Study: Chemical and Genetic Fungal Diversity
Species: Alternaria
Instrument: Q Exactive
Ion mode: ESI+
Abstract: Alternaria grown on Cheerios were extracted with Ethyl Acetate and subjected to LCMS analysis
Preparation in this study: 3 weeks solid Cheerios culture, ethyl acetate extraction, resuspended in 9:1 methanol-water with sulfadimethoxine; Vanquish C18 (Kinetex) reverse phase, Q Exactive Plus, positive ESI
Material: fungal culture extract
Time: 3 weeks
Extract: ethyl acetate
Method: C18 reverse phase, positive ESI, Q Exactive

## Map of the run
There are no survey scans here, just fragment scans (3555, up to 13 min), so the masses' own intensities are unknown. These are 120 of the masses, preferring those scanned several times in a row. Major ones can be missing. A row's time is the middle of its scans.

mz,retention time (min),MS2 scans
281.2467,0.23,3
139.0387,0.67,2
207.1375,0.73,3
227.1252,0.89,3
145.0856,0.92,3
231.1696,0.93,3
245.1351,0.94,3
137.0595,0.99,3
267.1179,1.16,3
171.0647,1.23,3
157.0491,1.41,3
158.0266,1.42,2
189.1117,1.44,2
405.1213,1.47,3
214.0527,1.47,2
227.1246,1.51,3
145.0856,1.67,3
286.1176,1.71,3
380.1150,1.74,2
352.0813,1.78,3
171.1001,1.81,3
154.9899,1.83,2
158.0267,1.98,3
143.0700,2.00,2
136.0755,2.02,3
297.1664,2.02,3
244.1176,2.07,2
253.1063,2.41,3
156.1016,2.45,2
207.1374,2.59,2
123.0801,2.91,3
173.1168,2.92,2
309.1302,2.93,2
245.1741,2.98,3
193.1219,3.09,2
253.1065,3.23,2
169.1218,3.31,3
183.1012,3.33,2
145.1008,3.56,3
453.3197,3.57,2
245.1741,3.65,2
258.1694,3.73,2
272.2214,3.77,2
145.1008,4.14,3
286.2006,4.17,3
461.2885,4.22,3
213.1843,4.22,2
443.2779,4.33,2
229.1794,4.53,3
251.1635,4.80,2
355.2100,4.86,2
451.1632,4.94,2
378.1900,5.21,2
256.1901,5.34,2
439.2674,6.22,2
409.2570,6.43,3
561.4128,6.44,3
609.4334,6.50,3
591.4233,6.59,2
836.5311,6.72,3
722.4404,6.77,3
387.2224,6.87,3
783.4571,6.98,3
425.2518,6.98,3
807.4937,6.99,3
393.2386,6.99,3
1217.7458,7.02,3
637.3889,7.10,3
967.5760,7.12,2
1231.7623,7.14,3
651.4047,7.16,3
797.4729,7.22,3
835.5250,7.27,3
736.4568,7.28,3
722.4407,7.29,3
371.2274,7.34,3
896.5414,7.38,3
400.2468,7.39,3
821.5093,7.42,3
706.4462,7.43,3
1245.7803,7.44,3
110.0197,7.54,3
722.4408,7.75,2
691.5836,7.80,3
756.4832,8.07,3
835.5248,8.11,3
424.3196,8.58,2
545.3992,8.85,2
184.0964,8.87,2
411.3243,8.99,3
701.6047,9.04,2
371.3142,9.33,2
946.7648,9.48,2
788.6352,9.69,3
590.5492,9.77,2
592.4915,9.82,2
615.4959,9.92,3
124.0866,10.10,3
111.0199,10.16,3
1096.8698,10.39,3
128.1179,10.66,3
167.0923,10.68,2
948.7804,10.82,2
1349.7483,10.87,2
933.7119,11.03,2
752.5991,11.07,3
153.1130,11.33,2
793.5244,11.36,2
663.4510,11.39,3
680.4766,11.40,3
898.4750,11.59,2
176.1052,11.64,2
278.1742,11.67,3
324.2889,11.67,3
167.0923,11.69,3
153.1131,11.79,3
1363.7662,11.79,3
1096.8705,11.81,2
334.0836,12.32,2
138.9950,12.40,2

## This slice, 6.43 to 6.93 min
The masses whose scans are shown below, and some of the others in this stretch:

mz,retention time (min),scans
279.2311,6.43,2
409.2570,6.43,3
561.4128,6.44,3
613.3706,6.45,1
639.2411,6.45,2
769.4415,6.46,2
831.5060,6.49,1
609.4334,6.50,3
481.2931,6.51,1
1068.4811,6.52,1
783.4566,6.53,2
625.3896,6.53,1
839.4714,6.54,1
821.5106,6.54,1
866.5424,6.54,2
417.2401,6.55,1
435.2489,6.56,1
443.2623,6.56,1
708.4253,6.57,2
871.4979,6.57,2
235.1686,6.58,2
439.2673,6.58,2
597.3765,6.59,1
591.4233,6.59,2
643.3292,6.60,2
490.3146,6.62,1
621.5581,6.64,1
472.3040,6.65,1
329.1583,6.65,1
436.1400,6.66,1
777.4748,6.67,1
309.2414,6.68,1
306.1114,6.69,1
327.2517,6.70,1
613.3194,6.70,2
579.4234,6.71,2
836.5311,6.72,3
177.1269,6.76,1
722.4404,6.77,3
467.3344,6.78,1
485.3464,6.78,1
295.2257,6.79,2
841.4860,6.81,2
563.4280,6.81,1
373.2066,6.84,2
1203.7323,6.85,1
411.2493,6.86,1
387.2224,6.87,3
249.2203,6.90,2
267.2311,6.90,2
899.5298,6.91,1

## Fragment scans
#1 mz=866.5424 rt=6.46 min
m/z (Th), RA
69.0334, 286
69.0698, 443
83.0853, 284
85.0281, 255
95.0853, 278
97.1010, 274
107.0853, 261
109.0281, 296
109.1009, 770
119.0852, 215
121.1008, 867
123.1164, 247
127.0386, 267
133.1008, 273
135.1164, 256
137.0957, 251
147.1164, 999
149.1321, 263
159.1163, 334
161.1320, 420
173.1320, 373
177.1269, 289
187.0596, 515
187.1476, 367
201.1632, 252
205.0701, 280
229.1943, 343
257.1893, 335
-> Ion formula probably C43H80NO16+.
Candidates for C43H76O16 [M+NH4]+, with the chance of each: 0.08 CCC(C)CC(C)CC(C)C(OC1OC(COC(C)=O)C(O)C(O)C1O)C(C)C=C(C)C(O)C(C)C=C(C)C(O)C(C)C=C(C)C(=O)OCC(O)C(O)C(O)C(O)CO | 0.03 CCC(C)CC(C)CC(C)C(OC1OC(COC(C)=O)C(O)C(O)C1O)C(C)C=C(C)CC(C)(O)C=C(C)C(O)C(C)C=C(C)C(=O)OCC(O)C(O)C(O)C(O)CO | 0.89 something else
Peak assignments: 257.1893 = C18H25O+ | 229.1943 = C17H25+ | 205.0701 = C8H13O6+ | 201.1632 = C15H21+ | 187.1476 = C14H19+ | 187.0596 = C8H11O5+ | 177.1269 = C12H17O+ | 173.1320 = C13H17+ | 161.1320 = C12H17+ | 159.1163 = C12H15+ | 149.1321 = C11H17+ | 147.1164 = C11H15+ | 137.0957 = C9H13O+ | 135.1164 = C10H15+ | 133.1008 = C10H13+ | 127.0386 = C6H7O3+ | 123.1164 = C9H15+ | 119.0852 = C9H11+ | 109.1009 = C8H13+ | 109.0281 = C6H5O2+ | 107.0853 = C8H11+ | 97.1010 = C7H13+ | 95.0853 = C7H11+ | 85.0281 = C4H5O2+ | 83.0853 = C6H11+ | 69.0698 = C5H9+ | 69.0334 = C4H5O+

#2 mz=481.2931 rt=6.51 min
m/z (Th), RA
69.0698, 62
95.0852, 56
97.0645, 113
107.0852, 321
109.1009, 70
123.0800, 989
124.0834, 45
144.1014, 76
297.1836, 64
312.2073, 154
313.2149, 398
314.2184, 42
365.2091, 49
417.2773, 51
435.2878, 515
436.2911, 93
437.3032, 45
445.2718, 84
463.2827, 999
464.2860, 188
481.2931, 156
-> Ion formula C30H41O5+; adduct and structure open.
Peak assignments: 481.2931 = C30H41O5+ (precursor) | 463.2827 = C30H39O4+ (loss of H2O) | 445.2718 = C30H37O3+ (loss of 2 H2O) | 437.3032 = C29H41O3+ (loss of CO2) | 435.2878 = C29H39O3+ (loss of CH2O2) | 417.2773 = C29H37O2+ (loss of CH2O2 + H2O) | 365.2091 = C24H29O3+ | 313.2149 = C21H29O2+ | 312.2073 = C21H28O2+• | 297.1836 = C20H25O2+ | 123.0800 = C8H11O+ | 109.1009 = C8H13+ | 107.0852 = C8H11+ | 97.0645 = C6H9O+ | 95.0852 = C7H11+ | 69.0698 = C5H9+

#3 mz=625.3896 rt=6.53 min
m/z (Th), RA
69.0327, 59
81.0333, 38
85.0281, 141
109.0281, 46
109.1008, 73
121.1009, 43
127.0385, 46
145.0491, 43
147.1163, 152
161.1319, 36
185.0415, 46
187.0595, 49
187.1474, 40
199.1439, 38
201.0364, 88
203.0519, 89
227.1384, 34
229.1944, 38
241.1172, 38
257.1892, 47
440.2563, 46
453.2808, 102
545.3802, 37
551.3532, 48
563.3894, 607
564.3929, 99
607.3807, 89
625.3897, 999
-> Ion C32H58NaO10+, likely [M+Na]+ of C32H58O10; structure open.
Candidates for C32H58O10 [M+Na]+, with the chance of each: 0.22 Bionectriol B, CCC(C)CC(C)CC(C)C(OC1OC(CO)C(O)C(O)C1O)C(C)C=C(C)C(O)C(C)C=C(C)C(O)C(C)C(=O)O | 0.78 something else
Peak assignments: 625.3897 = C32H58NaO10+ (precursor) | 607.3807 = C32H56NaO9+ (loss of H2O) | 563.3894 = C31H56NaO7+ (loss of CH2O3) | 551.3532 = C29H52NaO8+ (loss of C3H6O2) | 545.3802 = C31H54NaO6+ (loss of CH4O4) | 453.2808 = C23H42NaO7+ | 257.1892 = C18H25O+ | 229.1944 = C17H25+ | 203.0519 = C6H12NaO6+ | 201.0364 = C6H10NaO6+ | 187.1474 = C14H19+ | 187.0595 = C8H11O5+ | 185.0415 = C6H10NaO5+ | 161.1319 = C12H17+ | 147.1163 = C11H15+ | 145.0491 = C6H9O4+ | 127.0385 = C6H7O3+ | 109.1008 = C8H13+ | 109.0281 = C6H5O2+ | 85.0281 = C4H5O2+ | 81.0333 = C5H5O+ | 69.0327 = C4H5O+

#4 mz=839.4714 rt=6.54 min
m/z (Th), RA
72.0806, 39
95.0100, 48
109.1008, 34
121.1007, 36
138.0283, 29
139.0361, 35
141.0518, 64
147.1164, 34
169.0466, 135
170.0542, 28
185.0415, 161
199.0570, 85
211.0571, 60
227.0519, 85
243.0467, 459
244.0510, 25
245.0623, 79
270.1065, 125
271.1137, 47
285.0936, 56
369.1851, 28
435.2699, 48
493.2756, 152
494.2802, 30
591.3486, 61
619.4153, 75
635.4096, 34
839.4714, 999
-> Small ions: 147.1164 C11H15+, 109.1008 C8H13+, 72.0806 C4H10N+.

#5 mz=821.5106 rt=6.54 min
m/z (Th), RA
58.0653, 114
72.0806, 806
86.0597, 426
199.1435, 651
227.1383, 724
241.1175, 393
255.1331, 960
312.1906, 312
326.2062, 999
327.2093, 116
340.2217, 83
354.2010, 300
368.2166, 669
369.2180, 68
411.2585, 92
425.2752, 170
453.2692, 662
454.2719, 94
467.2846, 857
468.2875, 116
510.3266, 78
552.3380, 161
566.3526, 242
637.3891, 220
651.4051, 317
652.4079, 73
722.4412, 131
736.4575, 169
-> Small ions: 86.0597 C4H8NO+, 72.0806 C4H10N+, 58.0653 C3H8N+.

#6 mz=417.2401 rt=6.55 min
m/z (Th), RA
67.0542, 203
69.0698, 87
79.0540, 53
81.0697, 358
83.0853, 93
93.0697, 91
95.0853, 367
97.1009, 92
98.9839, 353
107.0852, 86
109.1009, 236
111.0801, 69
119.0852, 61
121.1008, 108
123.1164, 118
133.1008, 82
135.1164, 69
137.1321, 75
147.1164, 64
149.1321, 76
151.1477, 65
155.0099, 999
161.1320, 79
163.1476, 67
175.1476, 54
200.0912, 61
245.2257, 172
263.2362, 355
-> Ion formula probably C21H38O6P+.
Candidates for C21H37O6P [M+H]+, with the chance of each: 0.43 CPA(18:2(9Z,12Z)/0:0), CCCCCC=CCC=CCCCCCCCC(=O)OCC1COP(=O)(O)O1 | 0.57 something else
Peak assignments: 263.2362 = C18H31O+ | 245.2257 = C18H29+ | 175.1476 = C13H19+ | 163.1476 = C12H19+ | 161.1320 = C12H17+ | 155.0099 = C3H8O5P+ | 151.1477 = C11H19+ | 149.1321 = C11H17+ | 147.1164 = C11H15+ | 137.1321 = C10H17+ | 135.1164 = C10H15+ | 133.1008 = C10H13+ | 123.1164 = C9H15+ | 119.0852 = C9H11+ | 111.0801 = C7H11O+ | 109.1009 = C8H13+ | 107.0852 = C8H11+ | 98.9839 = H4O4P+ | 97.1009 = C7H13+ | 95.0853 = C7H11+ | 93.0697 = C7H9+ | 83.0853 = C6H11+ | 81.0697 = C6H9+ | 79.0540 = C6H7+ | 69.0698 = C5H9+ | 67.0542 = C5H7+

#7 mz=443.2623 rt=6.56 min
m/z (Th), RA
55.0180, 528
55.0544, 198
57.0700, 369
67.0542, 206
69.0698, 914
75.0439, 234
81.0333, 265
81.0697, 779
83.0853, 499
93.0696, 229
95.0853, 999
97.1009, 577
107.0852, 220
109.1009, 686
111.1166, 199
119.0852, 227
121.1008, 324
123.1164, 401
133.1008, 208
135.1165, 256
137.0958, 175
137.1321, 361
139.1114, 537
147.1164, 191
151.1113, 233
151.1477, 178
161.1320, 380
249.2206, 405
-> Ion formula probably C23H39O8+.
Peak assignments: 249.2206 = C17H29O+ | 161.1320 = C12H17+ | 151.1477 = C11H19+ | 151.1113 = C10H15O+ | 147.1164 = C11H15+ | 139.1114 = C9H15O+ | 137.1321 = C10H17+ | 137.0958 = C9H13O+ | 135.1165 = C10H15+ | 133.1008 = C10H13+ | 123.1164 = C9H15+ | 119.0852 = C9H11+ | 111.1166 = C8H15+ | 109.1009 = C8H13+ | 107.0852 = C8H11+ | 97.1009 = C7H13+ | 95.0853 = C7H11+ | 93.0696 = C7H9+ | 83.0853 = C6H11+ | 81.0697 = C6H9+ | 81.0333 = C5H5O+ | 75.0439 = C3H7O2+ | 69.0698 = C5H9+ | 67.0542 = C5H7+ | 57.0700 = C4H9+ | 55.0544 = C4H7+ | 55.0180 = C3H3O+

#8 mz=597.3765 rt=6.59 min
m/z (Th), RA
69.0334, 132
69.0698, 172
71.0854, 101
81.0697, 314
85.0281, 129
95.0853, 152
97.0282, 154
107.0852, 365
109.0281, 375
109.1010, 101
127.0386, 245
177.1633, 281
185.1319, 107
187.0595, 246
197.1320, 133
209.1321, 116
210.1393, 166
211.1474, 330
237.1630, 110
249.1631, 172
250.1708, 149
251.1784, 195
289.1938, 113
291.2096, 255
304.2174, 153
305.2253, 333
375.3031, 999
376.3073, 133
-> Ion formula probably C36H53O7+.
Peak assignments: 375.3031 = C28H39+ | 305.2253 = C23H29+ | 304.2174 = C23H28+• | 291.2096 = C22H27+ | 289.1938 = C22H25+ | 251.1784 = C19H23+ | 250.1708 = C19H22+• | 249.1631 = C19H21+ | 237.1630 = C18H21+ | 211.1474 = C16H19+ | 210.1393 = C16H18+• | 209.1321 = C16H17+ | 197.1320 = C15H17+ | 187.0595 = C8H11O5+ | 185.1319 = C14H17+ | 177.1633 = C13H21+ | 127.0386 = C6H7O3+ | 109.1010 = C8H13+ | 109.0281 = C6H5O2+ | 107.0852 = C8H11+ | 97.0282 = C5H5O2+ | 95.0853 = C7H11+ | 85.0281 = C4H5O2+ | 81.0697 = C6H9+ | 71.0854 = C5H11+ | 69.0698 = C5H9+ | 69.0334 = C4H5O+

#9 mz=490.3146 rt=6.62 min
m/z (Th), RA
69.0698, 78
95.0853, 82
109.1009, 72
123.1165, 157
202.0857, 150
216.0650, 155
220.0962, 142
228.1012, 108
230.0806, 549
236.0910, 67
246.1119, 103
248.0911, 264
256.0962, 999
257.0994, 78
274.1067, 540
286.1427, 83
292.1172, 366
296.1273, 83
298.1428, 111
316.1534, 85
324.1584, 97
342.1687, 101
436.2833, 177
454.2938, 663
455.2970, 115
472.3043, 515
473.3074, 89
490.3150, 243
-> C28H43NO6, [M+H]+, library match (level 2). SMILES OC1(c2cn(C)c(=O)c(C3CCC(C)C(C(C)=CC(C)CC(C)CC)O3)c2O)CCC(=O)CC1O. Compound class: Prenol lipids.
Peak assignments: 490.3150 = C28H44NO6+ (precursor) | 472.3043 = C28H42NO5+ (loss of H2O) | 454.2938 = C28H40NO4+ (loss of 2 H2O) | 436.2833 = C28H38NO3+ (loss of 3 H2O) | 316.1534 = C18H22NO4+ | 292.1172 = C15H18NO5+ | 286.1427 = C17H20NO3+ | 274.1067 = C15H16NO4+ | 256.0962 = C15H14NO3+ | 248.0911 = C13H14NO4+ | 246.1119 = C14H16NO3+ | 236.0910 = C12H14NO4+ | 230.0806 = C13H12NO3+ | 228.1012 = C14H14NO2+ | 220.0962 = C12H14NO3+ | 216.0650 = C12H10NO3+ | 202.0857 = C12H12NO2+ | 123.1165 = C9H15+ | 109.1009 = C8H13+

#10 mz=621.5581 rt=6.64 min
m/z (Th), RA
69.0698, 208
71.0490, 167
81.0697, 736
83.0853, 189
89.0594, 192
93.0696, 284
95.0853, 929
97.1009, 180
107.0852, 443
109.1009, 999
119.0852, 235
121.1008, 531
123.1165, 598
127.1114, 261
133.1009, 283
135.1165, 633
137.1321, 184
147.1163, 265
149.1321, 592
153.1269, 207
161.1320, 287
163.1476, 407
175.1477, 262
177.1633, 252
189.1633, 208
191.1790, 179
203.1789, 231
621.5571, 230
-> Small ions: 163.1476 C12H19+, 161.1320 C12H17+, 153.1269 C10H17O+, 149.1321 C11H17+, 147.1163 C11H15+, 137.1321 C10H17+, 135.1165 C10H15+, 133.1009 C10H13+, 127.1114 C8H15O+, 123.1165 C9H15+, 119.0852 C9H11+, 109.1009 C8H13+, 107.0852 C8H11+, 97.1009 C7H13+, 95.0853 C7H11+, 93.0696 C7H9+, 89.0594 C4H9O2+, 83.0853 C6H11+, 81.0697 C6H9+, 71.0490 C4H7O+, 69.0698 C5H9+.

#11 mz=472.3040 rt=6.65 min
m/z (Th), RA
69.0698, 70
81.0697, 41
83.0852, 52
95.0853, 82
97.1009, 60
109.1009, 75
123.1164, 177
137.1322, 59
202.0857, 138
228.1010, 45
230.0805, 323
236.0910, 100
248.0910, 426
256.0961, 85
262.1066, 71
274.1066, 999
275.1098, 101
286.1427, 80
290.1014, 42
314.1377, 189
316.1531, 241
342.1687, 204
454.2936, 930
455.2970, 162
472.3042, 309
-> Comes out with scan 9, and the two masses fit one molecule, C28H43NO6, as [M+H]+ there and [M+H-H2O]+ here. So this ion is probably C28H42NO5+.
Peak assignments: 472.3042 = C28H42NO5+ (precursor) | 454.2936 = C28H40NO4+ (loss of H2O) | 342.1687 = C20H24NO4+ | 316.1531 = C18H22NO4+ | 314.1377 = C18H20NO4+ | 290.1014 = C15H16NO5+ | 286.1427 = C17H20NO3+ | 274.1066 = C15H16NO4+ | 262.1066 = C14H16NO4+ | 256.0961 = C15H14NO3+ | 248.0910 = C13H14NO4+ | 236.0910 = C12H14NO4+ | 230.0805 = C13H12NO3+ | 228.1010 = C14H14NO2+ | 202.0857 = C12H12NO2+ | 137.1322 = C10H17+ | 123.1164 = C9H15+ | 109.1009 = C8H13+ | 97.1009 = C7H13+ | 95.0853 = C7H11+ | 83.0852 = C6H11+ | 81.0697 = C6H9+ | 69.0698 = C5H9+

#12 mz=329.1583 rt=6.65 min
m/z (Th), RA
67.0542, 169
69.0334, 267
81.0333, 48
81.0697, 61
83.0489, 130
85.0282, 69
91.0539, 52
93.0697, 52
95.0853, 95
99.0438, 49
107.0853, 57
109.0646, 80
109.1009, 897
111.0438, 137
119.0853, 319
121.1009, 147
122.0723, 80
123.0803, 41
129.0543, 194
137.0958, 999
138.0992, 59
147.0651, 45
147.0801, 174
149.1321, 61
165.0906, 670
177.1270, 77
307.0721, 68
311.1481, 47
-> Ion C16H25O7+, likely [M+H]+ of C16H24O7; structure open.
Peak assignments: 311.1481 = C16H23O6+ (loss of H2O) | 177.1270 = C12H17O+ | 165.0906 = C10H13O2+ | 149.1321 = C11H17+ | 147.0801 = C10H11O+ | 147.0651 = C6H11O4+ | 137.0958 = C9H13O+ | 129.0543 = C6H9O3+ | 123.0803 = C8H11O+ | 119.0853 = C9H11+ | 111.0438 = C6H7O2+ | 109.1009 = C8H13+ | 109.0646 = C7H9O+ | 107.0853 = C8H11+ | 99.0438 = C5H7O2+ | 95.0853 = C7H11+ | 93.0697 = C7H9+ | 91.0539 = C7H7+ | 85.0282 = C4H5O2+ | 83.0489 = C5H7O+ | 81.0697 = C6H9+ | 81.0333 = C5H5O+ | 69.0334 = C4H5O+ | 67.0542 = C5H7+

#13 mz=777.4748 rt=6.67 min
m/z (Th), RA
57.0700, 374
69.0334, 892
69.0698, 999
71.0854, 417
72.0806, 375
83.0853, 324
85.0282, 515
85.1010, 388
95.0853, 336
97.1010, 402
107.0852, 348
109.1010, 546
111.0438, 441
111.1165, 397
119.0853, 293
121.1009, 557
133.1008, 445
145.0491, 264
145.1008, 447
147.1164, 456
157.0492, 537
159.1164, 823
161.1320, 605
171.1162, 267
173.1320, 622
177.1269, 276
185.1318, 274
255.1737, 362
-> Ion formula probably C43H69O12+.
Peak assignments: 255.1737 = C18H23O+ | 185.1318 = C14H17+ | 177.1269 = C12H17O+ | 173.1320 = C13H17+ | 171.1162 = C13H15+ | 161.1320 = C12H17+ | 159.1164 = C12H15+ | 157.0492 = C7H9O4+ | 147.1164 = C11H15+ | 145.1008 = C11H13+ | 145.0491 = C6H9O4+ | 133.1008 = C10H13+ | 119.0853 = C9H11+ | 111.1165 = C8H15+ | 111.0438 = C6H7O2+ | 109.1010 = C8H13+ | 107.0852 = C8H11+ | 97.1010 = C7H13+ | 95.0853 = C7H11+ | 85.1010 = C6H13+ | 85.0282 = C4H5O2+ | 83.0853 = C6H11+ | 71.0854 = C5H11+ | 69.0698 = C5H9+ | 69.0334 = C4H5O+ | 57.0700 = C4H9+

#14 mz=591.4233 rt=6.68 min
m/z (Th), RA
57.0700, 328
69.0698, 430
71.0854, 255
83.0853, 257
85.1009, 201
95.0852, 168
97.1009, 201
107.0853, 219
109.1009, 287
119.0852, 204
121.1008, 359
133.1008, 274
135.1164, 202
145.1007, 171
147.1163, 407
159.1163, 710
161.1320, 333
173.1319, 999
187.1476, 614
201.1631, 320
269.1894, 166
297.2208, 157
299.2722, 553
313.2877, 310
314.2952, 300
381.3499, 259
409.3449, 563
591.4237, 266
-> Ion formula C35H59O7+; adduct and structure open. Class: Steroids and steroid derivatives.
Peak assignments: 591.4237 = C35H59O7+ (precursor) | 409.3449 = C29H45O+ | 381.3499 = C28H45+ | 314.2952 = C23H38+• | 313.2877 = C23H37+ | 299.2722 = C22H35+ | 297.2208 = C21H29O+ | 269.1894 = C19H25O+ | 201.1631 = C15H21+ | 187.1476 = C14H19+ | 173.1319 = C13H17+ | 161.1320 = C12H17+ | 159.1163 = C12H15+ | 147.1163 = C11H15+ | 145.1007 = C11H13+ | 135.1164 = C10H15+ | 133.1008 = C10H13+ | 119.0852 = C9H11+ | 109.1009 = C8H13+ | 107.0853 = C8H11+ | 97.1009 = C7H13+ | 95.0852 = C7H11+ | 85.1009 = C6H13+ | 83.0853 = C6H11+ | 71.0854 = C5H11+ | 69.0698 = C5H9+ | 57.0700 = C4H9+

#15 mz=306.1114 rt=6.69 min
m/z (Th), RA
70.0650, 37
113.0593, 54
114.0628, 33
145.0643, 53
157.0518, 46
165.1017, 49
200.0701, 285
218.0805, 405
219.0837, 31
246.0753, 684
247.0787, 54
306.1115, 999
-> Small ions: 165.1017 C9H13N2O+, 113.0593 C6H9O2+, 70.0650 C4H8N+.

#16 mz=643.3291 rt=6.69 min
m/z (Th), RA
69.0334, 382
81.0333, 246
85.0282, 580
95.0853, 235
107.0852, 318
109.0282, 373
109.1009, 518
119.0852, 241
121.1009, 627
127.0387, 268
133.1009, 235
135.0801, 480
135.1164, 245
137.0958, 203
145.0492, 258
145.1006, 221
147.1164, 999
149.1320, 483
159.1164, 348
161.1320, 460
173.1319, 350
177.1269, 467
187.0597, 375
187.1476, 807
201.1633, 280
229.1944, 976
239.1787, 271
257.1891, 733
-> Ion formula C32H51O13+; adduct and structure open.
Peak assignments: 257.1891 = C18H25O+ | 239.1787 = C18H23+ | 229.1944 = C17H25+ | 201.1633 = C15H21+ | 187.1476 = C14H19+ | 187.0597 = C8H11O5+ | 177.1269 = C12H17O+ | 173.1319 = C13H17+ | 161.1320 = C12H17+ | 159.1164 = C12H15+ | 149.1320 = C11H17+ | 147.1164 = C11H15+ | 145.1006 = C11H13+ | 145.0492 = C6H9O4+ | 137.0958 = C9H13O+ | 135.1164 = C10H15+ | 135.0801 = C9H11O+ | 133.1009 = C10H13+ | 127.0387 = C6H7O3+ | 119.0852 = C9H11+ | 109.1009 = C8H13+ | 109.0282 = C6H5O2+ | 107.0852 = C8H11+ | 95.0853 = C7H11+ | 85.0282 = C4H5O2+ | 81.0333 = C5H5O+ | 69.0334 = C4H5O+

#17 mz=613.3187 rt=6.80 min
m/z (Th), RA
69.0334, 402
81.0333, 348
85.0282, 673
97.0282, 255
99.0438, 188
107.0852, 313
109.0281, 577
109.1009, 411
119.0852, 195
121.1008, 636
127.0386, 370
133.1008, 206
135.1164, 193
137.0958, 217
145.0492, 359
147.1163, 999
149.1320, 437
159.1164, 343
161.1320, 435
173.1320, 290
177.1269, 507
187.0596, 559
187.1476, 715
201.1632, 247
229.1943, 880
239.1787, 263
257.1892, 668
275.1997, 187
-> Ion C31H49O12+, likely [M+H]+ of C31H48O12; structure open.
Peak assignments: 275.1997 = C18H27O2+ | 257.1892 = C18H25O+ | 239.1787 = C18H23+ | 229.1943 = C17H25+ | 201.1632 = C15H21+ | 187.1476 = C14H19+ | 187.0596 = C8H11O5+ | 177.1269 = C12H17O+ | 173.1320 = C13H17+ | 161.1320 = C12H17+ | 159.1164 = C12H15+ | 149.1320 = C11H17+ | 147.1163 = C11H15+ | 145.0492 = C6H9O4+ | 137.0958 = C9H13O+ | 135.1164 = C10H15+ | 133.1008 = C10H13+ | 127.0386 = C6H7O3+ | 119.0852 = C9H11+ | 109.1009 = C8H13+ | 109.0281 = C6H5O2+ | 107.0852 = C8H11+ | 99.0438 = C5H7O2+ | 97.0282 = C5H5O2+ | 85.0282 = C4H5O2+ | 81.0333 = C5H5O+ | 69.0334 = C4H5O+

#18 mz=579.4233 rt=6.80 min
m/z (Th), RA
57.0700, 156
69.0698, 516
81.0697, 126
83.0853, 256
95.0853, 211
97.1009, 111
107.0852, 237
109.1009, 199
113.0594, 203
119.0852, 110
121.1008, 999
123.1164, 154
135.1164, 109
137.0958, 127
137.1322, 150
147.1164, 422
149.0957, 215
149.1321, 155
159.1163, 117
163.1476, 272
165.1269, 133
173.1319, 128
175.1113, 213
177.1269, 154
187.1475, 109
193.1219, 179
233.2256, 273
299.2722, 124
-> Ion C34H59O7+, likely [M+H]+ of C34H58O7; structure open.
Peak assignments: 299.2722 = C22H35+ | 233.2256 = C17H29+ | 193.1219 = C12H17O2+ | 187.1475 = C14H19+ | 177.1269 = C12H17O+ | 175.1113 = C12H15O+ | 173.1319 = C13H17+ | 165.1269 = C11H17O+ | 163.1476 = C12H19+ | 159.1163 = C12H15+ | 149.1321 = C11H17+ | 149.0957 = C10H13O+ | 147.1164 = C11H15+ | 137.1322 = C10H17+ | 137.0958 = C9H13O+ | 135.1164 = C10H15+ | 123.1164 = C9H15+ | 119.0852 = C9H11+ | 113.0594 = C6H9O2+ | 109.1009 = C8H13+ | 107.0852 = C8H11+ | 97.1009 = C7H13+ | 95.0853 = C7H11+ | 83.0853 = C6H11+ | 81.0697 = C6H9+ | 69.0698 = C5H9+ | 57.0700 = C4H9+

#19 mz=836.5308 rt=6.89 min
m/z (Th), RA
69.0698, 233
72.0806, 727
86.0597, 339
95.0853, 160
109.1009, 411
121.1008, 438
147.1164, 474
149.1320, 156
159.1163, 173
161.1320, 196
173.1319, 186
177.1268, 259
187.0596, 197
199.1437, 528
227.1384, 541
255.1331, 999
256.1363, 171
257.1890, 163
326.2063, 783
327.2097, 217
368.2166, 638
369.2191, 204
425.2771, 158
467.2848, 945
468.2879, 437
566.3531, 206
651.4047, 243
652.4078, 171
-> Ion formula probably C43H80O13P+. What was isolated is the M+1 isotope of that ion.

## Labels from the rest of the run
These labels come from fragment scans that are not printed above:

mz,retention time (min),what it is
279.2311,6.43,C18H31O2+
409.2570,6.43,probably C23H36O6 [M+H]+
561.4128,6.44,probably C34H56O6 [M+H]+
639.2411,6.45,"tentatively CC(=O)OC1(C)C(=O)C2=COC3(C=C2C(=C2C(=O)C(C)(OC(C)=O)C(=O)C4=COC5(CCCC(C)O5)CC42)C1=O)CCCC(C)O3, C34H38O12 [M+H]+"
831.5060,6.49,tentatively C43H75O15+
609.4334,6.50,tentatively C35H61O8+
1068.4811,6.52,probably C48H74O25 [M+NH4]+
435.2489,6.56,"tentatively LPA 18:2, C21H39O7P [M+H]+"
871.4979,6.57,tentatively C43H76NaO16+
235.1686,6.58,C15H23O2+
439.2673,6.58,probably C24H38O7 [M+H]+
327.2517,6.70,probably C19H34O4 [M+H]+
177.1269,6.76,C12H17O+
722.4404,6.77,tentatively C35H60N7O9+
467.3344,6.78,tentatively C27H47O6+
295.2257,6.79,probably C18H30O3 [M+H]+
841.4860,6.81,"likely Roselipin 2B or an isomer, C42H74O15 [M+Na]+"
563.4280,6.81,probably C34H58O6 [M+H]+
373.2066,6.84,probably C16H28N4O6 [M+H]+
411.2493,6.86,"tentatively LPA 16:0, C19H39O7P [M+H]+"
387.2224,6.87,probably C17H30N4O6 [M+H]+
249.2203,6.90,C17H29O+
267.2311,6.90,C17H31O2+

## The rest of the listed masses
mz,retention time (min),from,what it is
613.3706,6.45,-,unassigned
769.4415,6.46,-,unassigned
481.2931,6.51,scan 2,C30H41O5+
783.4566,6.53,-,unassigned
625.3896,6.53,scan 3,probably C32H58O10 [M+Na]+
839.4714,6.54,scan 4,unassigned
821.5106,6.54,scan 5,unassigned
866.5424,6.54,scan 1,tentatively C43H80NO16+
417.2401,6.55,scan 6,tentatively C21H38O6P+
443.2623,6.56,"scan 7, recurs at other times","tentatively C23H39O8+ (perhaps background, or a peak's tail)"
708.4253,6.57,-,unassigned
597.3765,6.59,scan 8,tentatively C36H53O7+
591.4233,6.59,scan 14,C35H59O7+
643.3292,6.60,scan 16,C32H51O13+
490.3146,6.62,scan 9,"putatively CCC(C)CC(C)C=C(C)C1OC(c2c(O)c(C3(O)CCC(=O)CC3O)cn(C)c2=O)CCC1C, C28H43NO6 [M+H]+"
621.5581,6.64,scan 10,unassigned
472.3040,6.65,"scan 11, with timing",probably [M+H-H2O]+ of the molecule that gives 490.3146 (C28H43NO6)
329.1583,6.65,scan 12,probably C16H24O7 [M+H]+
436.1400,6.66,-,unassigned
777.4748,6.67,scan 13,tentatively C43H69O12+
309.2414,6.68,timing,probably [M+H-H2O]+ of the molecule that gives 327.2517 (C19H34O4)
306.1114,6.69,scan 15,unassigned
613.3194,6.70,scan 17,probably C31H48O12 [M+H]+
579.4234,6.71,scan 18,probably C34H58O7 [M+H]+
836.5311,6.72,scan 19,perhaps an isotope peak of C43H80O13P+
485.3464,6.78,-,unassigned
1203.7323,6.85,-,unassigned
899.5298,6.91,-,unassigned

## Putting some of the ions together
- At 6.62 min, 2 masses probably come from one molecule, putatively CCC(C)CC(C)C=C(C)C1OC(c2c(O)c(C3(O)CCC(=O)CC3O)cn(C)c2=O)CCC1C (C28H43NO6): 490.3146 [M+H]+ and 472.3040 [M+H-H2O]+.
- At 6.70 min, 2 masses probably come from one molecule, C19H34O4: 327.2517 [M+H]+ and 309.2414 [M+H-H2O]+.